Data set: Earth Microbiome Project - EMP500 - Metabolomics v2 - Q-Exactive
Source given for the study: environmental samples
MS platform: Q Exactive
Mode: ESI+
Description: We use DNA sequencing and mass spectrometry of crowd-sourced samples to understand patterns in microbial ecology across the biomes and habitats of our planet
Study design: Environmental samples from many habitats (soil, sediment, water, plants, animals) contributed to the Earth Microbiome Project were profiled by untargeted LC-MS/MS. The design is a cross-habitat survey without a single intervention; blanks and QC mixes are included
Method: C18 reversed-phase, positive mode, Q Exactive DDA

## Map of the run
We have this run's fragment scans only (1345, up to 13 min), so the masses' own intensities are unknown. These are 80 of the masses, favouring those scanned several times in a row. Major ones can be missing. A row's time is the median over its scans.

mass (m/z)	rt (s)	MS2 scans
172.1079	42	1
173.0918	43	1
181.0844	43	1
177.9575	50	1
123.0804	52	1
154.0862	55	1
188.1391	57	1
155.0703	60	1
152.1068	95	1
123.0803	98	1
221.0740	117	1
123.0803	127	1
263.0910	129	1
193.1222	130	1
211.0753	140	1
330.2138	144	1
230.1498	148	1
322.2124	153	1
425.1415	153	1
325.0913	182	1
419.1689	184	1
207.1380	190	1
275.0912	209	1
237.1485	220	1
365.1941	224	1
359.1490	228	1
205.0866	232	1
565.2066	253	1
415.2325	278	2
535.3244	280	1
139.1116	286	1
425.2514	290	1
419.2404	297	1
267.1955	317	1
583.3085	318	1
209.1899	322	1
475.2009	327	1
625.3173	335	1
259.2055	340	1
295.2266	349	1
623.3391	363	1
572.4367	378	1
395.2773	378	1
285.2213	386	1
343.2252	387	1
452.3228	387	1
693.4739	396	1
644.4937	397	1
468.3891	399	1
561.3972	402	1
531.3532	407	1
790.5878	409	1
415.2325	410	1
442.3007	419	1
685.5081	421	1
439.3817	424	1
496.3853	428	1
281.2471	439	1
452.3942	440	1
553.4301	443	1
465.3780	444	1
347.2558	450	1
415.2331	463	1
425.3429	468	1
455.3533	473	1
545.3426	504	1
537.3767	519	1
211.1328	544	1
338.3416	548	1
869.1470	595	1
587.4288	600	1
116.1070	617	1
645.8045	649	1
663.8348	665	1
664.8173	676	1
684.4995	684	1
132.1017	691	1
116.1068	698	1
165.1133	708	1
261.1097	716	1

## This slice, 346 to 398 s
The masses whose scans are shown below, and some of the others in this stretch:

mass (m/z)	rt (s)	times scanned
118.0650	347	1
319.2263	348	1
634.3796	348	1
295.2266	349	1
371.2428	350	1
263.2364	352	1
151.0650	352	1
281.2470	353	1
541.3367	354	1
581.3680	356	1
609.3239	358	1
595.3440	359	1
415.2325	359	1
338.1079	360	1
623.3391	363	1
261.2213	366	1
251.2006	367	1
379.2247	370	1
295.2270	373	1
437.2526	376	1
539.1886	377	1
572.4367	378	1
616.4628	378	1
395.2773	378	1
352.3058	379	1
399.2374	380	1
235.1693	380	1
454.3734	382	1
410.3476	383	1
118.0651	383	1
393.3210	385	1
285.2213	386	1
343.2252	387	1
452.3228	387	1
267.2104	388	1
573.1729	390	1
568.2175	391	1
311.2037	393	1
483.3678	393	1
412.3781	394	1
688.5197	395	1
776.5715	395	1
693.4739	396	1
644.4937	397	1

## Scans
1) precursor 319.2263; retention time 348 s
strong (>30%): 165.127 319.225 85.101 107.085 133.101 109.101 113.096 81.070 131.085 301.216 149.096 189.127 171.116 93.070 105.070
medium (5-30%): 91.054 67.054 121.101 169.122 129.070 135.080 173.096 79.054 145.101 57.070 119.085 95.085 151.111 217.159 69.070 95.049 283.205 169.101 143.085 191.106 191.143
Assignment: The ion is C20H31O3+. Confidence 1.00.
Peak assignments:
57.070 C4H9+
67.054 C5H7+
69.070 C5H9+
79.054 C6H7+
81.070 C6H9+
85.101 C6H13+
91.054 C7H7+
93.070 C7H9+
95.049 C6H7O+
95.085 C7H11+
105.070 C8H9+
107.085 C8H11+
109.101 C8H13+
113.096 C7H13O+
119.085 C9H11+
121.101 C9H13+
129.070 C10H9+
131.085 C10H11+
133.101 C10H13+
135.080 C9H11O+
143.085 C11H11+
145.101 C11H13+
149.096 C10H13O+
151.111 C10H15O+
165.127 C11H17O+
169.101 C13H13+
169.122 C10H17O2+
171.116 C13H15+
173.096 C12H13O+
189.127 C13H17O+
191.106 C12H15O2+
191.143 C13H19O+
217.159 C15H21O+
283.205 C20H27O+
301.216 C20H29O2+
319.225 precursor

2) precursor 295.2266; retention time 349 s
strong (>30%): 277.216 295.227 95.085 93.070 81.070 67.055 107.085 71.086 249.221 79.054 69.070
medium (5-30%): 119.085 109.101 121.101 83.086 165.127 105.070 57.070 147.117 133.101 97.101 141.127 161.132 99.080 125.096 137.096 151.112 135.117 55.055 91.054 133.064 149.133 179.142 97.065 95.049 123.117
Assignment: The ion is C18H31O3+. Confidence 1.00.
Peak assignments:
55.055 C4H7+
57.070 C4H9+
67.055 C5H7+
69.070 C5H9+
71.086 C5H11+
79.054 C6H7+
81.070 C6H9+
83.086 C6H11+
91.054 C7H7+
93.070 C7H9+
95.049 C6H7O+
95.085 C7H11+
97.065 C6H9O+
97.101 C7H13+
99.080 C6H11O+
105.070 C8H9+
107.085 C8H11+
109.101 C8H13+
119.085 C9H11+
121.101 C9H13+
123.117 C9H15+
125.096 C8H13O+
133.064 C9H9O+
133.101 C10H13+
135.117 C10H15+
137.096 C9H13O+
141.127 C9H17O+
147.117 C11H15+
149.133 C11H17+
151.112 C10H15O+
161.132 C12H17+
165.127 C11H17O+
179.142 C12H19O+
249.221 C17H29O+
277.216 C18H29O2+
295.227 precursor

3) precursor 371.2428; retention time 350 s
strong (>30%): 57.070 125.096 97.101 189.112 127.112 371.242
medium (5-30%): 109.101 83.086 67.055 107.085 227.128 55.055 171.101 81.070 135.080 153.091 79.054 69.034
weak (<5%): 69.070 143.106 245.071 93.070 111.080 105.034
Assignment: Ion formula probably C20H35O6+. Confidence 0.88.
Peak assignments:
55.055 C4H7+
57.070 C4H9+
67.055 C5H7+
69.034 C4H5O+
69.070 C5H9+
79.054 C6H7+
81.070 C6H9+
83.086 C6H11+
97.101 C7H13+
107.085 C8H11+
109.101 C8H13+
125.096 C8H13O+
127.112 C8H15O+
135.080 C9H11O+
153.091 C9H13O2+
171.101 C9H15O3+
189.112 C9H17O4+
227.128 C12H19O4+
371.242 precursor

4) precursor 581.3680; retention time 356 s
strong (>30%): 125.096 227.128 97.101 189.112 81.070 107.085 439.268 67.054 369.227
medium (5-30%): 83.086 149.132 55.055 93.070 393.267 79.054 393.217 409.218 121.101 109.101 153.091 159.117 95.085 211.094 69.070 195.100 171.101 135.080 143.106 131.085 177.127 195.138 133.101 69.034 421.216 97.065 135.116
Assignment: The ion is C32H53O9+. Confidence 0.99.
Peak assignments:
55.055 C4H7+
67.054 C5H7+
69.034 C4H5O+
69.070 C5H9+
79.054 C6H7+
81.070 C6H9+
83.086 C6H11+
93.070 C7H9+
95.085 C7H11+
97.065 C6H9O+
97.101 C7H13+
107.085 C8H11+
109.101 C8H13+
121.101 C9H13+
125.096 C8H13O+
131.085 C10H11+
133.101 C10H13+
135.080 C9H11O+
135.116 C10H15+
143.106 C8H15O2+
149.132 C11H17+
153.091 C9H13O2+
159.117 C12H15+
171.101 C9H15O3+
177.127 C12H17O+
189.112 C9H17O4+
195.138 C12H19O2+
227.128 C12H19O4+
369.227 C20H33O6+
439.268 C24H39O7+

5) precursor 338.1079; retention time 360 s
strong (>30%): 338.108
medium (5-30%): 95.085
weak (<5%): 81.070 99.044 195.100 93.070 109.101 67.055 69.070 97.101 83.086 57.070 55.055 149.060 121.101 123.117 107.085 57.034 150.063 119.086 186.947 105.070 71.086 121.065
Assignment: Precursor ion composition C12H20NO10+; no structure assigned.
Peak assignments:
55.055 C4H7+
57.034 C3H5O+
57.070 C4H9+
67.055 C5H7+
69.070 C5H9+
71.086 C5H11+
81.070 C6H9+
83.086 C6H11+
93.070 C7H9+
95.085 C7H11+
97.101 C7H13+
99.044 C5H7O2+
105.070 C8H9+
107.085 C8H11+
109.101 C8H13+
119.086 C9H11+
121.065 C8H9O+
121.101 C9H13+
123.117 C9H15+
149.060 C9H9O2+
338.108 precursor

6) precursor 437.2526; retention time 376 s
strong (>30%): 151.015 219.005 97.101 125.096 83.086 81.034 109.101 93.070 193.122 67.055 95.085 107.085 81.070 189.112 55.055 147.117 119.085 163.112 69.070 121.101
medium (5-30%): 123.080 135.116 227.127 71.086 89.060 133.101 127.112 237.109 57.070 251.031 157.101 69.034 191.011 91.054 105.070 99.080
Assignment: Fragments with one fitting formula: 163.112 C11H15O+, 157.101 C12H13+, 147.117 C11H15+, 135.116 C10H15+, 133.101 C10H13+, 127.112 C8H15O+, 125.096 C8H13O+, 123.080 C8H11O+, 121.101 C9H13+, 119.085 C9H11+, 109.101 C8H13+, 107.085 C8H11+, 105.070 C8H9+, 99.080 C6H11O+, 97.101 C7H13+, 95.085 C7H11+, 93.070 C7H9+, 91.054 C7H7+, 89.060 C4H9O2+, 83.086 C6H11+, 81.070 C6H9+, 81.034 C5H5O+, 71.086 C5H11+, 69.070 C5H9+, 69.034 C4H5O+, 67.055 C5H7+, 57.070 C4H9+, 55.055 C4H7+.

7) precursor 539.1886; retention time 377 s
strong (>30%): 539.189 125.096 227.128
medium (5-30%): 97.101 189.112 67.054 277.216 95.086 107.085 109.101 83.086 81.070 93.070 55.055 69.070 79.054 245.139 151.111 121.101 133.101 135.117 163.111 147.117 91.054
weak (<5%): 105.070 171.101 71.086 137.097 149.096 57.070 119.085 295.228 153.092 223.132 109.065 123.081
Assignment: C27H32NaO10+; most likely C27H32O10 as [M+Na]+. No structure assigned. Confidence 0.91. Class: Benzene and substituted derivatives. Another ion of the same compound would help confirm this.
Peak assignments:
55.055 C4H7+
57.070 C4H9+
67.054 C5H7+
69.070 C5H9+
71.086 C5H11+
79.054 C6H7+
81.070 C6H9+
83.086 C6H11+
91.054 C7H7+
93.070 C7H9+
95.086 C7H11+
97.101 C7H13+
105.070 C8H9+
107.085 C8H11+
109.065 C7H9O+
109.101 C8H13+
119.085 C9H11+
121.101 C9H13+
123.081 C8H11O+
125.096 C8H13O+
133.101 C10H13+
135.117 C10H15+
137.097 C9H13O+
147.117 C11H15+
149.096 C10H13O+
151.111 C10H15O+
153.092 C9H13O2+
163.111 C11H15O+
171.101 C9H15O3+
189.112 C9H17O4+
227.128 C12H19O4+
245.139 C12H21O5+
539.189 precursor

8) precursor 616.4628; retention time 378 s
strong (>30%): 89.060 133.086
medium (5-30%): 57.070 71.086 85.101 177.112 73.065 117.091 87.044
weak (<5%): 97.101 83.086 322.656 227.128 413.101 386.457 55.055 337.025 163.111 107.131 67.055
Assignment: C30H66NO11+; most likely C30H62O11 as [M+NH4]+. No structure assigned. Confidence 0.97.
Ranked candidates for C30H62O11 [M+NH4]+:
CCCCCCCCCCOCCOCCOCCOCCOCCOCCOCCOCCOCCOCCO 46%
none of these 54%
Peak assignments:
57.070 C4H9+
71.086 C5H11+
73.065 C4H9O+
85.101 C6H13+
87.044 C4H7O2+
89.060 C4H9O2+
117.091 C6H13O2+
133.086 C6H13O3+
177.112 C8H17O4+

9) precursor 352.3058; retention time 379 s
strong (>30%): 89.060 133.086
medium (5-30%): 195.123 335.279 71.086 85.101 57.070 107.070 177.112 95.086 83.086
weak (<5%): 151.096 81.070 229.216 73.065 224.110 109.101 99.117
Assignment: C18H42NO5+; most likely C18H38O5 as [M+NH4]+. No structure assigned. Confidence 0.96.
Ranked candidates for C18H38O5 [M+NH4]+:
2-[2-[2-(2-decoxyethoxy)ethoxy]ethoxy]ethanol, CCCCCCCCCCOCCOCCOCCOCCO 37%
2-[2-[2-[2-(8-methylnonoxy)ethoxy]ethoxy]ethoxy]ethanol, CC(C)CCCCCCCOCCOCCOCCOCCO 5%
none of these 58%
Peak assignments:
57.070 C4H9+
71.086 C5H11+
83.086 C6H11+
85.101 C6H13+
95.086 C7H11+
107.070 C4H11O3+
151.096 C6H15O4+
195.123 C8H19O5+
335.279 C18H39O5+

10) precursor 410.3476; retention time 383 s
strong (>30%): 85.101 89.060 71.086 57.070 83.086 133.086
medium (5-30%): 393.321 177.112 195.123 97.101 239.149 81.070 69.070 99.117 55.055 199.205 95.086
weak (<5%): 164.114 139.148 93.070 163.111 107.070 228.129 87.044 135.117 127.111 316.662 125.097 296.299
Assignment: C21H48NO6+; most likely C21H44O6 as [M+NH4]+. No structure assigned. Confidence 0.98.
Ranked candidates for C21H44O6 [M+NH4]+:
CCCCCCCCCCOCC(C)OCCOCCOCCOCCO (in silico) 9%
CCCCCCCCCCOCCCOCCOCCOCCOCCO (in silico) 5%
none of these 86%
Peak assignments:
55.055 C4H7+
57.070 C4H9+
69.070 C5H9+
71.086 C5H11+
81.070 C6H9+
83.086 C6H11+
85.101 C6H13+
95.086 C7H11+
97.101 C7H13+
99.117 C7H15+
139.148 C10H19+
195.123 C8H19O5+
199.205 C13H27O+
239.149 C10H23O6+
393.321 C21H45O6+

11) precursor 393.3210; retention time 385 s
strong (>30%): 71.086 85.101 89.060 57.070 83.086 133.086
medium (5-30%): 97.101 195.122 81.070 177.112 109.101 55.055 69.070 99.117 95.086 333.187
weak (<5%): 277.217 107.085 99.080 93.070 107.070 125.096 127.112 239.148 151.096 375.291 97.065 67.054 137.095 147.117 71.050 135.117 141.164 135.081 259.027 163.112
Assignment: Elutes with scan 10, and the two masses fit one molecule, C21H44O6, as [M+NH4]+ there and [M+H]+ here. [M+H]+ of C21H44O6; a weak lead is 2-[2-[2-[2-(2-undecoxyethoxy)ethoxy]ethoxy]ethoxy]ethanol, CCCCCCCCCCCOCCOCCOCCOCCOCCO or something close to it. Confidence 0.68.
Peak assignments:
55.055 C4H7+
57.070 C4H9+
69.070 C5H9+
71.086 C5H11+
81.070 C6H9+
83.086 C6H11+
85.101 C6H13+
95.086 C7H11+
97.101 C7H13+
99.117 C7H15+
107.085 C8H11+
109.101 C8H13+
195.122 C8H19O5+
277.217 C18H29O2+

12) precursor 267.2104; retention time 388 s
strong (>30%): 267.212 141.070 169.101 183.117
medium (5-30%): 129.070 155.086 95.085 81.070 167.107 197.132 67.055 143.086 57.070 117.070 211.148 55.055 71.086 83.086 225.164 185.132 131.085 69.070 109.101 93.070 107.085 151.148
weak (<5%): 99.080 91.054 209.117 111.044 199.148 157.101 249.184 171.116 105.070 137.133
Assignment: Precursor loses C4H8 to 211.148. Formula candidates: C20H27+, score 0.88. Under C20H27+: assigned ions: 225.164 C17H21+, 211.148 C16H19+, 199.148 C15H19+, 197.132 C15H17+, 185.132 C14H17+, 183.117 C14H15+, 171.116 C13H15+, 169.101 C13H13+, 157.101 C12H13+, 155.086 C12H11+, 151.148 C11H19+, 143.086 C11H11+, 141.070 C11H9+, 131.085 C10H11+, 129.070 C10H9+, 117.070 C9H9+, 109.101 C8H13+, 107.085 C8H11+, 105.070 C8H9+, 95.085 C7H11+, 93.070 C7H9+, 91.054 C7H7+, 83.086 C6H11+, 81.070 C6H9+, 71.086 C5H11+, 69.070 C5H9+, 67.055 C5H7+, 57.070 C4H9+, 55.055 C4H7+.

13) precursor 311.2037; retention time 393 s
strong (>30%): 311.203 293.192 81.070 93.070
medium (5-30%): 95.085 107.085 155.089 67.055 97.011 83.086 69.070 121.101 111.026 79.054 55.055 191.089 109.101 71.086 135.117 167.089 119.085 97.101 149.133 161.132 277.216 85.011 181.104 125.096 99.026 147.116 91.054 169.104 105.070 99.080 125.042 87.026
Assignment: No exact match. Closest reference: FA 18:3;O ([M+H]+ 295.2268), shifted by +15.9772 (+S -O). Formula C18H30O2S, [M+H]+. The formula is firmer than the structure.
Peak assignments:
55.055 C4H7+
67.055 C5H7+
69.070 C5H9+
71.086 C5H11+
79.054 C6H7+
81.070 C6H9+
83.086 C6H11+
91.054 C7H7+
93.070 C7H9+
95.085 C7H11+
97.011 C5H5S+
97.101 C7H13+
99.026 C5H7S+
99.080 C6H11O+
105.070 C8H9+
107.085 C8H11+
109.101 C8H13+
111.026 C6H7S+
119.085 C9H11+
121.101 C9H13+
125.042 C7H9S+
125.096 C8H13O+
135.117 C10H15+
147.116 C11H15+
149.133 C11H17+
161.132 C12H17+
167.089 C10H15S+
181.104 C11H17S+
277.216 C18H29O2+
293.192 C18H29OS+
311.203 precursor

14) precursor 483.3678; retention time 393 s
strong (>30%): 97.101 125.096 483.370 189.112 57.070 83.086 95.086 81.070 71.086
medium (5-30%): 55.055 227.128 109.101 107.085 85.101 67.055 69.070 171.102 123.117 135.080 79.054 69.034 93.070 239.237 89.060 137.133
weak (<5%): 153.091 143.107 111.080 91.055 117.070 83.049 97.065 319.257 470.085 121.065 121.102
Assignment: Formula candidates: C28H51O6+, score 0.81. If right, neutral C28H50O6, [M+H]+. Under C28H51O6+: fragments: 239.237 C16H31O+, 227.128 C12H19O4+, 189.112 C9H17O4+, 171.102 C9H15O3+, 153.091 C9H13O2+, 137.133 C10H17+, 135.080 C9H11O+, 125.096 C8H13O+, 123.117 C9H15+, 109.101 C8H13+, 107.085 C8H11+, 97.101 C7H13+, 95.086 C7H11+, 93.070 C7H9+, 85.101 C6H13+, 83.086 C6H11+, 81.070 C6H9+, 79.054 C6H7+, 71.086 C5H11+, 69.070 C5H9+, 69.034 C4H5O+, 67.055 C5H7+, 57.070 C4H9+, 55.055 C4H7+.

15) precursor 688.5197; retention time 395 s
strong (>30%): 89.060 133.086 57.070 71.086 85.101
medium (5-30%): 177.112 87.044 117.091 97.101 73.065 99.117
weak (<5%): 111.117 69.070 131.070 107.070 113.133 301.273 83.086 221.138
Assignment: [M+NH4]+ of C34H70O12; a weak lead is CCCCCCCCCCCCOCCOCCOCCOCCOCCOCCOCCOCCOCCOCCOCCO or something close to it. Confidence 0.57.
Peak assignments:
57.070 C4H9+
71.086 C5H11+
73.065 C4H9O+
85.101 C6H13+
87.044 C4H7O2+
89.060 C4H9O2+
97.101 C7H13+
99.117 C7H15+
111.117 C8H15+
117.091 C6H13O2+
133.086 C6H13O3+
177.112 C8H17O4+

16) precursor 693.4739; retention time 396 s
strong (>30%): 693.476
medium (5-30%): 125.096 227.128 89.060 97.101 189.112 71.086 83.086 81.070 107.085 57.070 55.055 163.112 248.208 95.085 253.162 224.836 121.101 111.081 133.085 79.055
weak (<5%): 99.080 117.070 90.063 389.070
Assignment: Appears at about the same time as scan 15, and together they fit one molecule, C34H70O12, as [M+NH4]+ there and [M+Na]+ here. So this ion is probably C34H70NaO12+.
Peak assignments:
55.055 C4H7+
57.070 C4H9+
71.086 C5H11+
79.055 C6H7+
81.070 C6H9+
83.086 C6H11+
89.060 C4H9O2+
95.085 C7H11+
97.101 C7H13+
99.080 C6H11O+
107.085 C8H11+
111.081 C7H11O+
117.070 C9H9+
121.101 C9H13+
125.096 C8H13O+
133.085 C6H13O3+
163.112 C11H15O+
189.112 C9H17O4+
227.128 C12H19O4+
693.476 precursor

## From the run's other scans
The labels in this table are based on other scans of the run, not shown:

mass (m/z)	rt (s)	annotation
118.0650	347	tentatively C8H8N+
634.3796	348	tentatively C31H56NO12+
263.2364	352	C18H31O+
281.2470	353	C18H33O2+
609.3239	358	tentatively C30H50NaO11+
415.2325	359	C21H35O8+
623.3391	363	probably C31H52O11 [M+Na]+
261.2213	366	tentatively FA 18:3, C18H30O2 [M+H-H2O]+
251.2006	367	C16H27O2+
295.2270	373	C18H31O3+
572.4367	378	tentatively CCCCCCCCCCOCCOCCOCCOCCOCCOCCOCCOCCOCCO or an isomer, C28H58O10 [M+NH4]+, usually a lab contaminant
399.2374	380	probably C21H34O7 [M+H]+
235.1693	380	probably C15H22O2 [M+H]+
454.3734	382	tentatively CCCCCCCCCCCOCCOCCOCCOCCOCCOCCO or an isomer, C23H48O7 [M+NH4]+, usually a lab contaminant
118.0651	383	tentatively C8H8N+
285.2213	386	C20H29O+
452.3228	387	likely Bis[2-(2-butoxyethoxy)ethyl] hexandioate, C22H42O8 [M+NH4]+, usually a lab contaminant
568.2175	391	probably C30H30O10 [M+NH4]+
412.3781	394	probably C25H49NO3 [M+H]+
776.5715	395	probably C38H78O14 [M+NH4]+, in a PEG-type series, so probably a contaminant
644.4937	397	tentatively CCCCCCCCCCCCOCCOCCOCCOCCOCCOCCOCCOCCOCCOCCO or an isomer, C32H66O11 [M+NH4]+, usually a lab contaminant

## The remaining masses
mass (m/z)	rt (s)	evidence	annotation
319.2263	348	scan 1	C20H31O3+
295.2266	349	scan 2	C18H31O3+
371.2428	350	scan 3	tentatively C20H35O6+
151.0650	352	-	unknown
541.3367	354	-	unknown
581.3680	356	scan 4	C32H53O9+
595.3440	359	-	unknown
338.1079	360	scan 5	C12H20NO10+
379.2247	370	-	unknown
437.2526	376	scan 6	unknown
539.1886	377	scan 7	probably C27H32O10 [M+Na]+
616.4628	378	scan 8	probably C30H62O11 [M+NH4]+, in a PEG-type series, so probably a contaminant
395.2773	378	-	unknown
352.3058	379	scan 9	probably C18H38O5 [M+NH4]+, in a PEG-type series, so probably a contaminant
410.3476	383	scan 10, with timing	probably [M+NH4]+ of the molecule that gives 393.3210 (C21H44O6), usually a lab contaminant
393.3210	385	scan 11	tentatively 2-[2-[2-[2-(2-undecoxyethoxy)ethoxy]ethoxy]ethoxy]ethanol or an isomer, C21H44O6 [M+H]+, usually a lab contaminant
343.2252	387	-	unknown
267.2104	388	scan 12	unknown
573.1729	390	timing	probably [M+Na]+ of the molecule that gives 568.2175 (C30H30O10)
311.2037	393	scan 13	probably C18H30O2S [M+H]+
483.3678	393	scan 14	unknown
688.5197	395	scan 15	tentatively CCCCCCCCCCCCOCCOCCOCCOCCOCCOCCOCCOCCOCCOCCOCCO or an isomer, C34H70O12 [M+NH4]+, usually a lab contaminant
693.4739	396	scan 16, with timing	probably [M+Na]+ of the molecule that gives 688.5197 (C34H70O12), usually a lab contaminant

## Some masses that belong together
- At 385 s, 2 masses probably come from one molecule, tentatively 2-[2-[2-[2-(2-undecoxyethoxy)ethoxy]ethoxy]ethoxy]ethanol or an isomer (C21H44O6), usually a lab contaminant: 393.3210 [M+H]+ and 410.3476 [M+NH4]+.
- At 391 s, 2 masses probably come from one molecule, C30H30O10: 568.2175 [M+NH4]+ and 573.1729 [M+Na]+.
- At 395 s, 2 masses probably come from one molecule, tentatively CCCCCCCCCCCCOCCOCCOCCOCCOCCOCCOCCOCCOCCOCCOCCO or an isomer (C34H70O12), usually a lab contaminant: 688.5197 [M+NH4]+ and 693.4739 [M+Na]+.